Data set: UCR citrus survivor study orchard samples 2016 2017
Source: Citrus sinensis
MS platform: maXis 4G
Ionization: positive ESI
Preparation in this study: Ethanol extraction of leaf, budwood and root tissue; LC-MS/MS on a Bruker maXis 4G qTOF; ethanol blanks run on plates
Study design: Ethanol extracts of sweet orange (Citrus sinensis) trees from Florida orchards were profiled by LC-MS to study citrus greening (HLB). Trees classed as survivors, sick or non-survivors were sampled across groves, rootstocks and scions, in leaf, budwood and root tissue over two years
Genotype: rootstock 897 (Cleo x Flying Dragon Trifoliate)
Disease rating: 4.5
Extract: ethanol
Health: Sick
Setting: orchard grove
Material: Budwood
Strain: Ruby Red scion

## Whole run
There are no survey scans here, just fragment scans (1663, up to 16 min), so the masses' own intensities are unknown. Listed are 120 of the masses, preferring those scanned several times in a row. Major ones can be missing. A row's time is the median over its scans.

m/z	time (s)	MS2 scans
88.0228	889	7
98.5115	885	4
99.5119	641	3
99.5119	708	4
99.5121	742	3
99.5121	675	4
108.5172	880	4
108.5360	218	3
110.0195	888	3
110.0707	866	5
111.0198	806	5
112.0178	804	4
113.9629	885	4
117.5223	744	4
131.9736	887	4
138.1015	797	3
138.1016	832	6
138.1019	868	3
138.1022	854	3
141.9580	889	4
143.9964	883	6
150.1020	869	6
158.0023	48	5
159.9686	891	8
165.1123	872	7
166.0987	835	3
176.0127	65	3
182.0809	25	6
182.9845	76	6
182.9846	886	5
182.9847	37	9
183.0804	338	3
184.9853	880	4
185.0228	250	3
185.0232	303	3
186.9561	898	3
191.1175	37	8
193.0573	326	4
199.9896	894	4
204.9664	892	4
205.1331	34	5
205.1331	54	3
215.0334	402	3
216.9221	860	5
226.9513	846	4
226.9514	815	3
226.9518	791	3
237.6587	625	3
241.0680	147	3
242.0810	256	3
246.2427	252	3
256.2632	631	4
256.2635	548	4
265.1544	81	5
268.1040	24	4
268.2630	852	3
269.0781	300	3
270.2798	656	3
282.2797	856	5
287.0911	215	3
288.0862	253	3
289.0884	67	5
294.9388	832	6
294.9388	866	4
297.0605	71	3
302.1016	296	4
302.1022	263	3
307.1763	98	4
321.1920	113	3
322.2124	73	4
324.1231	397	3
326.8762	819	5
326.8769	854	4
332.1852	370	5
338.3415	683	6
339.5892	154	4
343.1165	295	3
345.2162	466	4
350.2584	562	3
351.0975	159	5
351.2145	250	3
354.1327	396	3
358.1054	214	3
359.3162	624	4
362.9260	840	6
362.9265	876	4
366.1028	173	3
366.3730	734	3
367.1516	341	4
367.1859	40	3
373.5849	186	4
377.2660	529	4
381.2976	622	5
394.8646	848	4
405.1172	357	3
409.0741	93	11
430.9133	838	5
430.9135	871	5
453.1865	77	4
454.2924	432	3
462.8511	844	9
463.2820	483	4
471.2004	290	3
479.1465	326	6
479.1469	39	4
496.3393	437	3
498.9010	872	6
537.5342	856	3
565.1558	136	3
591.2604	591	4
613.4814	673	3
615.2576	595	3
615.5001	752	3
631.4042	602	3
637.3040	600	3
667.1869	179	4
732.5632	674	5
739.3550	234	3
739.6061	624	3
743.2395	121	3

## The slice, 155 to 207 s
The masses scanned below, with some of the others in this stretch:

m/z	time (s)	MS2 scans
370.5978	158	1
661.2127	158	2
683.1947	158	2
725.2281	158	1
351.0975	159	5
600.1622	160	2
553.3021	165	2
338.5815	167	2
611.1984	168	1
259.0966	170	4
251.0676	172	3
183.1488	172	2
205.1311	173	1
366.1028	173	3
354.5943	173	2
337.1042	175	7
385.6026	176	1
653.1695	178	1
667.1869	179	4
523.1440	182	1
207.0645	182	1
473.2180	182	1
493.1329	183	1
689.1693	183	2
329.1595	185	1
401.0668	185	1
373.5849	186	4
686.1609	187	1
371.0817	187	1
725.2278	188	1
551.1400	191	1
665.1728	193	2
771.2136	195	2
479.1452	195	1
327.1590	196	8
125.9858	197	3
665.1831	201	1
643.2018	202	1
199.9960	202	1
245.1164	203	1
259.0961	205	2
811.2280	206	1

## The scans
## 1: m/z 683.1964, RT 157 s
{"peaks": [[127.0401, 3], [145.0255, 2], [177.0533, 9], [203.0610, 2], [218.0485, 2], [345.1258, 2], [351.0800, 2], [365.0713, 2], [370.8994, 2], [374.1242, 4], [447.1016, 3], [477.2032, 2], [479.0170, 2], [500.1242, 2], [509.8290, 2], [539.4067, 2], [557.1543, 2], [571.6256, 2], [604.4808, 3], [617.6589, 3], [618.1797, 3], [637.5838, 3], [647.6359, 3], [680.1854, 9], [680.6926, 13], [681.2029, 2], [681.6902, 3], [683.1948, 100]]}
Tentative composition C32H36NaO15+. This scan alone may not settle the call.

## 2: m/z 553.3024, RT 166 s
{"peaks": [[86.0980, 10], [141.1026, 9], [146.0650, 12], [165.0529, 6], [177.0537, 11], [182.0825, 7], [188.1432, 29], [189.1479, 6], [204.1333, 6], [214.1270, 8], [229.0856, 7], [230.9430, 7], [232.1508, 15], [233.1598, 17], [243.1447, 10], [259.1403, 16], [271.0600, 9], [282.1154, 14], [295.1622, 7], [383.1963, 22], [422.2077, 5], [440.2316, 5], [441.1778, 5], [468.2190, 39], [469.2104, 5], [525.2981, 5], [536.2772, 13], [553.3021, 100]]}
Ion formula C30H41N4O6+; adduct and structure open. This scan alone may not settle the call. (p = 0.91).
Assigned peaks:
- 553.3021 C30H41N4O6+ precursor
- 536.2772 C30H38N3O6+ (loss of NH3)
- 469.2104 C24H29N4O6+ (loss of C6H12)
- 441.1778 C22H25N4O6+ (loss of C8H16)
- 440.2316 C28H30N3O2+
- 383.1963 C22H27N2O4+ (loss of C8H14N2O2)
- 259.1403 C10H19N4O4+
- 243.1447 C10H19N4O3+
- 233.1598 C9H21N4O3+
- 229.0856 C14H13O3+
- 204.1333 C8H18N3O3+
- 188.1432 C13H18N+
- 182.0825 C9H12NO3+
- 177.0537 C10H9O3+
- 141.1026 C7H13N2O+

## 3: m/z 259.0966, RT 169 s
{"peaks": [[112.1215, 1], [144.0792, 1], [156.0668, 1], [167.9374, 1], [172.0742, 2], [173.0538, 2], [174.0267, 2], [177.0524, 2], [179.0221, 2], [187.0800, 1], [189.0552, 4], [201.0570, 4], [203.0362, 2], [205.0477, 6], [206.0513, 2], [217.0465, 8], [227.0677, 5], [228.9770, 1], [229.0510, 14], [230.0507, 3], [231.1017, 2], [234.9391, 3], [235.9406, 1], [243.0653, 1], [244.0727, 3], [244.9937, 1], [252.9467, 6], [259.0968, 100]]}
Ion C15H15O4+, likely [M+H]+ of C15H14O4; structure open.

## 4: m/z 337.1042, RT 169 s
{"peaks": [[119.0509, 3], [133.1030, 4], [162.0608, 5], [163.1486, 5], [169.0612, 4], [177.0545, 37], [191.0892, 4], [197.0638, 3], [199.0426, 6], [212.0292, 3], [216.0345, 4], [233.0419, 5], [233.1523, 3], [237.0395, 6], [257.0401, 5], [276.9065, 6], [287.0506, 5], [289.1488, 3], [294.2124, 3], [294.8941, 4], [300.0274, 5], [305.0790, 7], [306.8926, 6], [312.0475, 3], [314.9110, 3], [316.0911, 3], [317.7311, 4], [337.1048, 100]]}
Tentative composition C18H18NaO5+.

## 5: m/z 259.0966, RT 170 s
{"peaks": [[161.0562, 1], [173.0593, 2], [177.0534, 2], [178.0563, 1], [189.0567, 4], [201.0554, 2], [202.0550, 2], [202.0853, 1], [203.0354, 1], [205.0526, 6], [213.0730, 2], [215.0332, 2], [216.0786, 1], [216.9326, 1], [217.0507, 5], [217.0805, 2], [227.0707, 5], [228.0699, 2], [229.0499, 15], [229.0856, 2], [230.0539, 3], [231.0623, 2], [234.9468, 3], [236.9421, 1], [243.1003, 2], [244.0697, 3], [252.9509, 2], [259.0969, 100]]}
Ion formula C15H15O4+; adduct and structure open. This scan alone may not settle the call. (p = 0.97).
Assigned peaks:
- 259.0969 C15H15O4+ precursor
- 229.0856 C14H13O3+ (loss of CH2O)
- 229.0499 C13H9O4+ (loss of C2H6)
- 227.0707 C14H11O3+ (loss of CH4O)
- 217.0507 C12H9O4+ (loss of C3H6)
- 215.0332 C12H7O4+ (loss of C3H8)
- 203.0354 C11H7O4+ (loss of C4H8)
- 201.0554 C12H9O3+ (loss of C3H6O)
- 177.0534 C10H9O3+ (loss of C5H6O)
- 173.0593 C11H9O2+ (loss of C4H6O2)

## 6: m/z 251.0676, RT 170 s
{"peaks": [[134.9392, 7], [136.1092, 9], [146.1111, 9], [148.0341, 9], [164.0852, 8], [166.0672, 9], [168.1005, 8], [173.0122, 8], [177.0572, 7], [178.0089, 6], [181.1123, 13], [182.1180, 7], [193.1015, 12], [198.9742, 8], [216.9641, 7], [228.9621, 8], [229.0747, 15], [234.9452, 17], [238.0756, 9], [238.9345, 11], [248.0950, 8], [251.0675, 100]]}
Ion formula C14H12NaO3+; adduct and structure open. Another ion of the same compound would help confirm this.

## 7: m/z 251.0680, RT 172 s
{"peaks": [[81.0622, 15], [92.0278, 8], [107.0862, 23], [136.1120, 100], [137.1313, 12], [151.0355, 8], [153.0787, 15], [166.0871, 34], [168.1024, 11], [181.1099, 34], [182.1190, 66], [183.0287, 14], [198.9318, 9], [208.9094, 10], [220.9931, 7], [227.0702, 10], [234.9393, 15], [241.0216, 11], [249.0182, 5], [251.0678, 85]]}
Ion formula C14H12NaO3+; adduct and structure open. Another ion of the same compound would help confirm this.

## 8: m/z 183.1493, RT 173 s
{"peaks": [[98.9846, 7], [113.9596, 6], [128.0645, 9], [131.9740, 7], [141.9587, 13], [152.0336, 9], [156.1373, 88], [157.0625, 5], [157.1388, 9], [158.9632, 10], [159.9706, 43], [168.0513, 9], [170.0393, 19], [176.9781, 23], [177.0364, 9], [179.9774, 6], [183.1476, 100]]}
Ion formula C10H19N2O+; adduct and structure open. This scan alone may not settle the call.

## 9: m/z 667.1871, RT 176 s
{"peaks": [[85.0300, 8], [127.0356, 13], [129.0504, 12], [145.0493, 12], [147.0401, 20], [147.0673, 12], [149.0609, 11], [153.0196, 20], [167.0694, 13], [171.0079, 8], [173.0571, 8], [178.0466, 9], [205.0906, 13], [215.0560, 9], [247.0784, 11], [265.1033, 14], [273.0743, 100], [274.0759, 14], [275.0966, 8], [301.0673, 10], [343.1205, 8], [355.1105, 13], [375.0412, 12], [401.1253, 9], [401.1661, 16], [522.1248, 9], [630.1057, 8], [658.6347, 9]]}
Likely 6''-O-Malonylnaringin, CC1OC(OC2C(Oc3cc(O)c4c(c3)OC(c3ccc(O)cc3)CC4=O)OC(COC(=O)CC(=O)O)C(O)C2O)C(O)C(O)C1O or a close isomer (C30H34O17, [M+H]+). (p = 0.71).
Assigned peaks:
- 375.0412 C10H15O15+
- 355.1105 C27H15O+
- 343.1205 C12H23O11+
- 275.0966 C8H19O10+
- 273.0743 C15H13O5+
- 215.0560 C9H11O6+
- 167.0694 C9H11O3+
- 149.0609 C9H9O2+
- 145.0493 C6H9O4+

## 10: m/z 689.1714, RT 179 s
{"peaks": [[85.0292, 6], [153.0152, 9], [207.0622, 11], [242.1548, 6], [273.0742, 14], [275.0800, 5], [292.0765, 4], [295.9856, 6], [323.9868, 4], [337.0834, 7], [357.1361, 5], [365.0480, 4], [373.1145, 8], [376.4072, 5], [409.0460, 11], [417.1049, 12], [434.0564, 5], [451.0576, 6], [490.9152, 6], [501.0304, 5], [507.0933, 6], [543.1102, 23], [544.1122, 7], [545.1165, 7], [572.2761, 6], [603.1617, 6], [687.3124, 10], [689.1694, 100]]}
Comes out with scan 9, and together they fit one molecule, C30H34O17, as [M+H]+ there and [M+Na]+ here. So this ion is probably C30H34NaO17+.
Assigned peaks:
- 689.1694 C30H34NaO17+ precursor
- 543.1102 C24H24NaO13+ (loss of C6H10O4)
- 501.0304 C20H14NaO14+ (loss of C10H20O3)
- 417.1049 C17H21O12+
- 373.1145 C16H21O10+
- 357.1361 C13H25O11+
- 207.0622 C9H12NaO4+
- 153.0152 C5H6NaO4+
- 85.0292 C4H5O2+

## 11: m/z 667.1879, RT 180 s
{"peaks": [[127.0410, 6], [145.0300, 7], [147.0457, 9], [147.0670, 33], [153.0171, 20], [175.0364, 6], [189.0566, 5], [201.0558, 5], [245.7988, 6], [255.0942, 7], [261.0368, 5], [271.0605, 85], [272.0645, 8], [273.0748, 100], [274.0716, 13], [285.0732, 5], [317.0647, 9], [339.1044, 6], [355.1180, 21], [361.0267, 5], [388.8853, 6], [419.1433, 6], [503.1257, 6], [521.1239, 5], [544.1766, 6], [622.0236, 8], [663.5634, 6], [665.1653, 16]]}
Tentative composition C30H35O17+. (p = 0.84).
Assigned peaks:
- 521.1239 C24H25O13+ (loss of C6H10O4)
- 503.1257 C17H27O17+ (loss of C13H8)
- 355.1180 C20H19O6+
- 339.1044 C16H19O8+
- 317.0647 C16H13O7+
- 285.0732 C16H13O5+
- 273.0748 C15H13O5+
- 271.0605 C15H11O5+
- 261.0368 C13H9O6+
- 201.0558 C12H9O3+
- 153.0171 C7H5O4+
Ranked candidates for C30H34O17 [M+H]+:
- 6''-O-Malonylnaringin, CC1OC(OC2C(Oc3cc(O)c4c(c3)OC(c3ccc(O)cc3)CC4=O)OC(COC(=O)CC(=O)O)C(O)C2O)C(O)C(O)C1O (16%)
- other (84%)

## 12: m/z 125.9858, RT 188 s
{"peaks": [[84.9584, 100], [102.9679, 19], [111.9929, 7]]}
Reads as calcium adduct ion (CaC3H4NO2+). (p = 0.85)

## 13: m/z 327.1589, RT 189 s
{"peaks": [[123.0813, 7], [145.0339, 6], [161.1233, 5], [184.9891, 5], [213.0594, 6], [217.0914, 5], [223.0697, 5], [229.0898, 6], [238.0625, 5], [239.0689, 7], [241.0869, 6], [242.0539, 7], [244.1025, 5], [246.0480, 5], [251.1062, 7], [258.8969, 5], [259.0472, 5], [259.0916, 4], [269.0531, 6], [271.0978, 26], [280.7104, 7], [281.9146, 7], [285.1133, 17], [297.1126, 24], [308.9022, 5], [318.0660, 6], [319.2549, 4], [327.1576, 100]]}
Ion C20H23O4+, likely [M+H]+ of C20H22O4; structure open.

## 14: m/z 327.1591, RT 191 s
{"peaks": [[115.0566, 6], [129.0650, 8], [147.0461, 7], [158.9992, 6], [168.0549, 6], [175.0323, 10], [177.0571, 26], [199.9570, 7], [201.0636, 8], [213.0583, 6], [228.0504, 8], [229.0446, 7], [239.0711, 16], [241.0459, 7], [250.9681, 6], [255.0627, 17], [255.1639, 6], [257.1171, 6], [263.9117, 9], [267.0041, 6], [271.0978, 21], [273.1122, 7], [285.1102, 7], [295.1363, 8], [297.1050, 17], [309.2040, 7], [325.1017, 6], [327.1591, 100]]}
Ion C20H23O4+, likely [M+H]+ of C20H22O4; structure open.

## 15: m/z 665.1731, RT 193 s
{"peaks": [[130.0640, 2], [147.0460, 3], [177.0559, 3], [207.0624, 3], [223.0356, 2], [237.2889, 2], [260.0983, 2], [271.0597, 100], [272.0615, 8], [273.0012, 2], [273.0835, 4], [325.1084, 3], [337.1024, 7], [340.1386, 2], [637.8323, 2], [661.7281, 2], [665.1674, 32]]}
Tentative composition C30H33O17+. (p = 0.57).
Assigned peaks:
- 665.1674 C30H33O17+ precursor
- 271.0597 C15H11O5+
Ranked candidates:
- COC(=O)CC(=O)OCC1OC(Oc2cc3c(O)cc(O)cc3[o+]c2-c2ccc(O)cc2)C(OC2OCC(O)C(O)C2O)C(O)C1O as [M]+ (8%)
- Apigenin 7-(6''-malonylneohesperidoside), CC1OC(OC2C(Oc3cc(O)c4c(=O)cc(-c5ccc(O)cc5)oc4c3)OC(COC(=O)CC(=O)O)C(O)C2O)C(O)C(O)C1O as [M+H]+ (6%)
- other (86%)

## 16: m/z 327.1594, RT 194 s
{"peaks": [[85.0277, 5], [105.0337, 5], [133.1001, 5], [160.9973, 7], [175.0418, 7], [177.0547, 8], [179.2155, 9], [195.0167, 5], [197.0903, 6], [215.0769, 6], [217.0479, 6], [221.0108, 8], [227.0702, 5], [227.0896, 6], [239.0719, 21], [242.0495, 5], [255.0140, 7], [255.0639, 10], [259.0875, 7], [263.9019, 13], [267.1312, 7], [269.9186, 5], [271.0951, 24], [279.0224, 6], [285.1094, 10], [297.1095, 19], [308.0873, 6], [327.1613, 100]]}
Ion formula C20H23O4+; adduct and structure open.

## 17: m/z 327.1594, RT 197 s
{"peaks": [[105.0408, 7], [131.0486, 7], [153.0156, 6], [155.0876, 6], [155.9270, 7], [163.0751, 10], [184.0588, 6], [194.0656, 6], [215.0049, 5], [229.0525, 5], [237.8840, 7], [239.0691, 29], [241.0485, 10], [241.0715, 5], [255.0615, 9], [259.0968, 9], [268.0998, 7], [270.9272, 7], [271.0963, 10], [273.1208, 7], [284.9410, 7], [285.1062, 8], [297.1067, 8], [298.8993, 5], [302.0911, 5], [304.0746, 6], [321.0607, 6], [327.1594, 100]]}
Tentative composition C20H23O4+.

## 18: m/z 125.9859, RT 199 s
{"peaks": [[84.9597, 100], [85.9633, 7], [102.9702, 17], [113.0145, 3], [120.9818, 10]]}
Reads as calcium adduct ion (CaC3H4NO2+). (p = 0.65)

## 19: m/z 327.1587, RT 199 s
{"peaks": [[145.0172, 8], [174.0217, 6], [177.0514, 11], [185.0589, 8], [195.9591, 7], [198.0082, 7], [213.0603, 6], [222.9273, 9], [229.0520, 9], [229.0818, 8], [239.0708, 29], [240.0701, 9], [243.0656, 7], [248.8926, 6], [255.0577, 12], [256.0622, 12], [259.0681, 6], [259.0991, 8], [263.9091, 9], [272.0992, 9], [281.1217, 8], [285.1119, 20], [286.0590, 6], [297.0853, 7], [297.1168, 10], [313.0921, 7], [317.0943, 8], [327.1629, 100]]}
Mass differences fit C3H6 to 285.1119. Formula: undetermined. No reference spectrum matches.

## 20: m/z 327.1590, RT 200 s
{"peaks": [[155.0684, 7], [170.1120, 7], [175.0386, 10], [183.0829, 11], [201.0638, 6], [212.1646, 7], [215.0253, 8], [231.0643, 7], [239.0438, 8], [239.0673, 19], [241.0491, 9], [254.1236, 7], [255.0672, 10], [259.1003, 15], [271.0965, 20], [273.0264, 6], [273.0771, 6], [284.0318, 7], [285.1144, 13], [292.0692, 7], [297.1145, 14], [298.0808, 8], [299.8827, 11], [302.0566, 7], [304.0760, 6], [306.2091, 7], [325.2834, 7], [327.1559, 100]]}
Ion formula C20H23O4+; adduct and structure open.

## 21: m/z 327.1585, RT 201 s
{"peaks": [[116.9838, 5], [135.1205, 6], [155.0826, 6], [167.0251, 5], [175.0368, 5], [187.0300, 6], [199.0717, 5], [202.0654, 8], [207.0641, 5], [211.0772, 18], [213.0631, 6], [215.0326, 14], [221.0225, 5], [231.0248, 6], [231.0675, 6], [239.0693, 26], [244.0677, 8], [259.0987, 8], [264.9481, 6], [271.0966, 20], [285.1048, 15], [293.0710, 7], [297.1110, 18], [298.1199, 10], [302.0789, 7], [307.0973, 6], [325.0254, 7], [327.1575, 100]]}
Ion formula C20H23O4+; adduct and structure open.

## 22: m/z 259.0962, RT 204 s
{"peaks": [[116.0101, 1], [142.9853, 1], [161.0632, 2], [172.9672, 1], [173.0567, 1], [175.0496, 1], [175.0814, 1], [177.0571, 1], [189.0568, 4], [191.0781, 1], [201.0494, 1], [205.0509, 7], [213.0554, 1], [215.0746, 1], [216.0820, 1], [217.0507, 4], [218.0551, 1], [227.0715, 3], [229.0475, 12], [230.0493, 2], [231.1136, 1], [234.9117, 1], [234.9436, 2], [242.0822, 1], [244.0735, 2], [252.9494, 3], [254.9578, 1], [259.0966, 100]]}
Ion C15H15O4+, likely [M+H]+ of C15H14O4; structure open. (p = 0.81).
Assigned peaks:
- 259.0966 C15H15O4+ precursor
- 229.0475 C13H9O4+ (loss of C2H6)
- 227.0715 C14H11O3+ (loss of CH4O)
- 217.0507 C12H9O4+ (loss of C3H6)
- 213.0554 C13H9O3+ (loss of C2H6O)
- 205.0509 C11H9O4+ (loss of C4H6)
Ranked candidates for C15H14O4 [M+H]+:
- 5-Methoxyseselin, COc1cc2c(c3oc(=O)ccc13)C=CC(C)(C)O2 (10%)
- Alloxanthoxyletin, COc1cc2oc(=O)ccc2c2c1C=CC(C)(C)O2 (6%)
- other (84%)

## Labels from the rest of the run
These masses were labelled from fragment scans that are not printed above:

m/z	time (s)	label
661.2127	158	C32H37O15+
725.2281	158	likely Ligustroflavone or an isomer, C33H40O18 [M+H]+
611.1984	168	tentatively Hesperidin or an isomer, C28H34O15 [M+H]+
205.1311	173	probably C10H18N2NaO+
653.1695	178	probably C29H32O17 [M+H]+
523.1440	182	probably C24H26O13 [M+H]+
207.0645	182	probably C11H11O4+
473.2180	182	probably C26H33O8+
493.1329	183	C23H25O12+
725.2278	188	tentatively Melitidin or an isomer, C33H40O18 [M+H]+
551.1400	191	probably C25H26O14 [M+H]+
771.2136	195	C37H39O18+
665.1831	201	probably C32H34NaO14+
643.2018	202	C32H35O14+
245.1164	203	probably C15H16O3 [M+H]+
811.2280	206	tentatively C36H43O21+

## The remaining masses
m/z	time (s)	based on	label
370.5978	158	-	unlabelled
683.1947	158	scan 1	tentatively C32H36NaO15+
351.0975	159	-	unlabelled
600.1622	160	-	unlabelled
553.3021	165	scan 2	probably C30H41N4O6+
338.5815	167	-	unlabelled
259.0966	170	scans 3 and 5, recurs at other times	probably C15H14O4 [M+H]+ (perhaps background, or a peak's tail)
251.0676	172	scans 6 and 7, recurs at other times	probably C14H12NaO3+ (perhaps background, or a peak's tail)
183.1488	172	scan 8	probably C10H19N2O+
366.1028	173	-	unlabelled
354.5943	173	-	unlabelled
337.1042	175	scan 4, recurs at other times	tentatively C18H18NaO5+ (perhaps background, or a peak's tail)
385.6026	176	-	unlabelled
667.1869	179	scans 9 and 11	likely 6''-O-Malonylnaringin or an isomer, C30H34O17 [M+H]+
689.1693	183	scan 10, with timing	probably [M+Na]+ of the molecule that gives 667.1869 (likely 6''-O-Malonylnaringin or an isomer)
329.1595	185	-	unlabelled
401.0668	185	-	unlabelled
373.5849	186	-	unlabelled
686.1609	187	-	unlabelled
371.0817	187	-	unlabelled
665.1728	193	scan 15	tentatively C30H33O17+
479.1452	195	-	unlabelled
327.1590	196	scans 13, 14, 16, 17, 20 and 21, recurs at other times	probably C20H22O4 [M+H]+ (perhaps background, or a peak's tail)
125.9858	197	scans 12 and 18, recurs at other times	probably a calcium adduct ion (perhaps background, or a peak's tail)
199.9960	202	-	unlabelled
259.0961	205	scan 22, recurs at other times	probably C15H14O4 [M+H]+ (perhaps background, or a peak's tail)

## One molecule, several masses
- At 179 s, 2 masses probably come from one molecule, likely 6''-O-Malonylnaringin or an isomer (C30H34O17): 667.1869 [M+H]+ and 689.1693 [M+Na]+.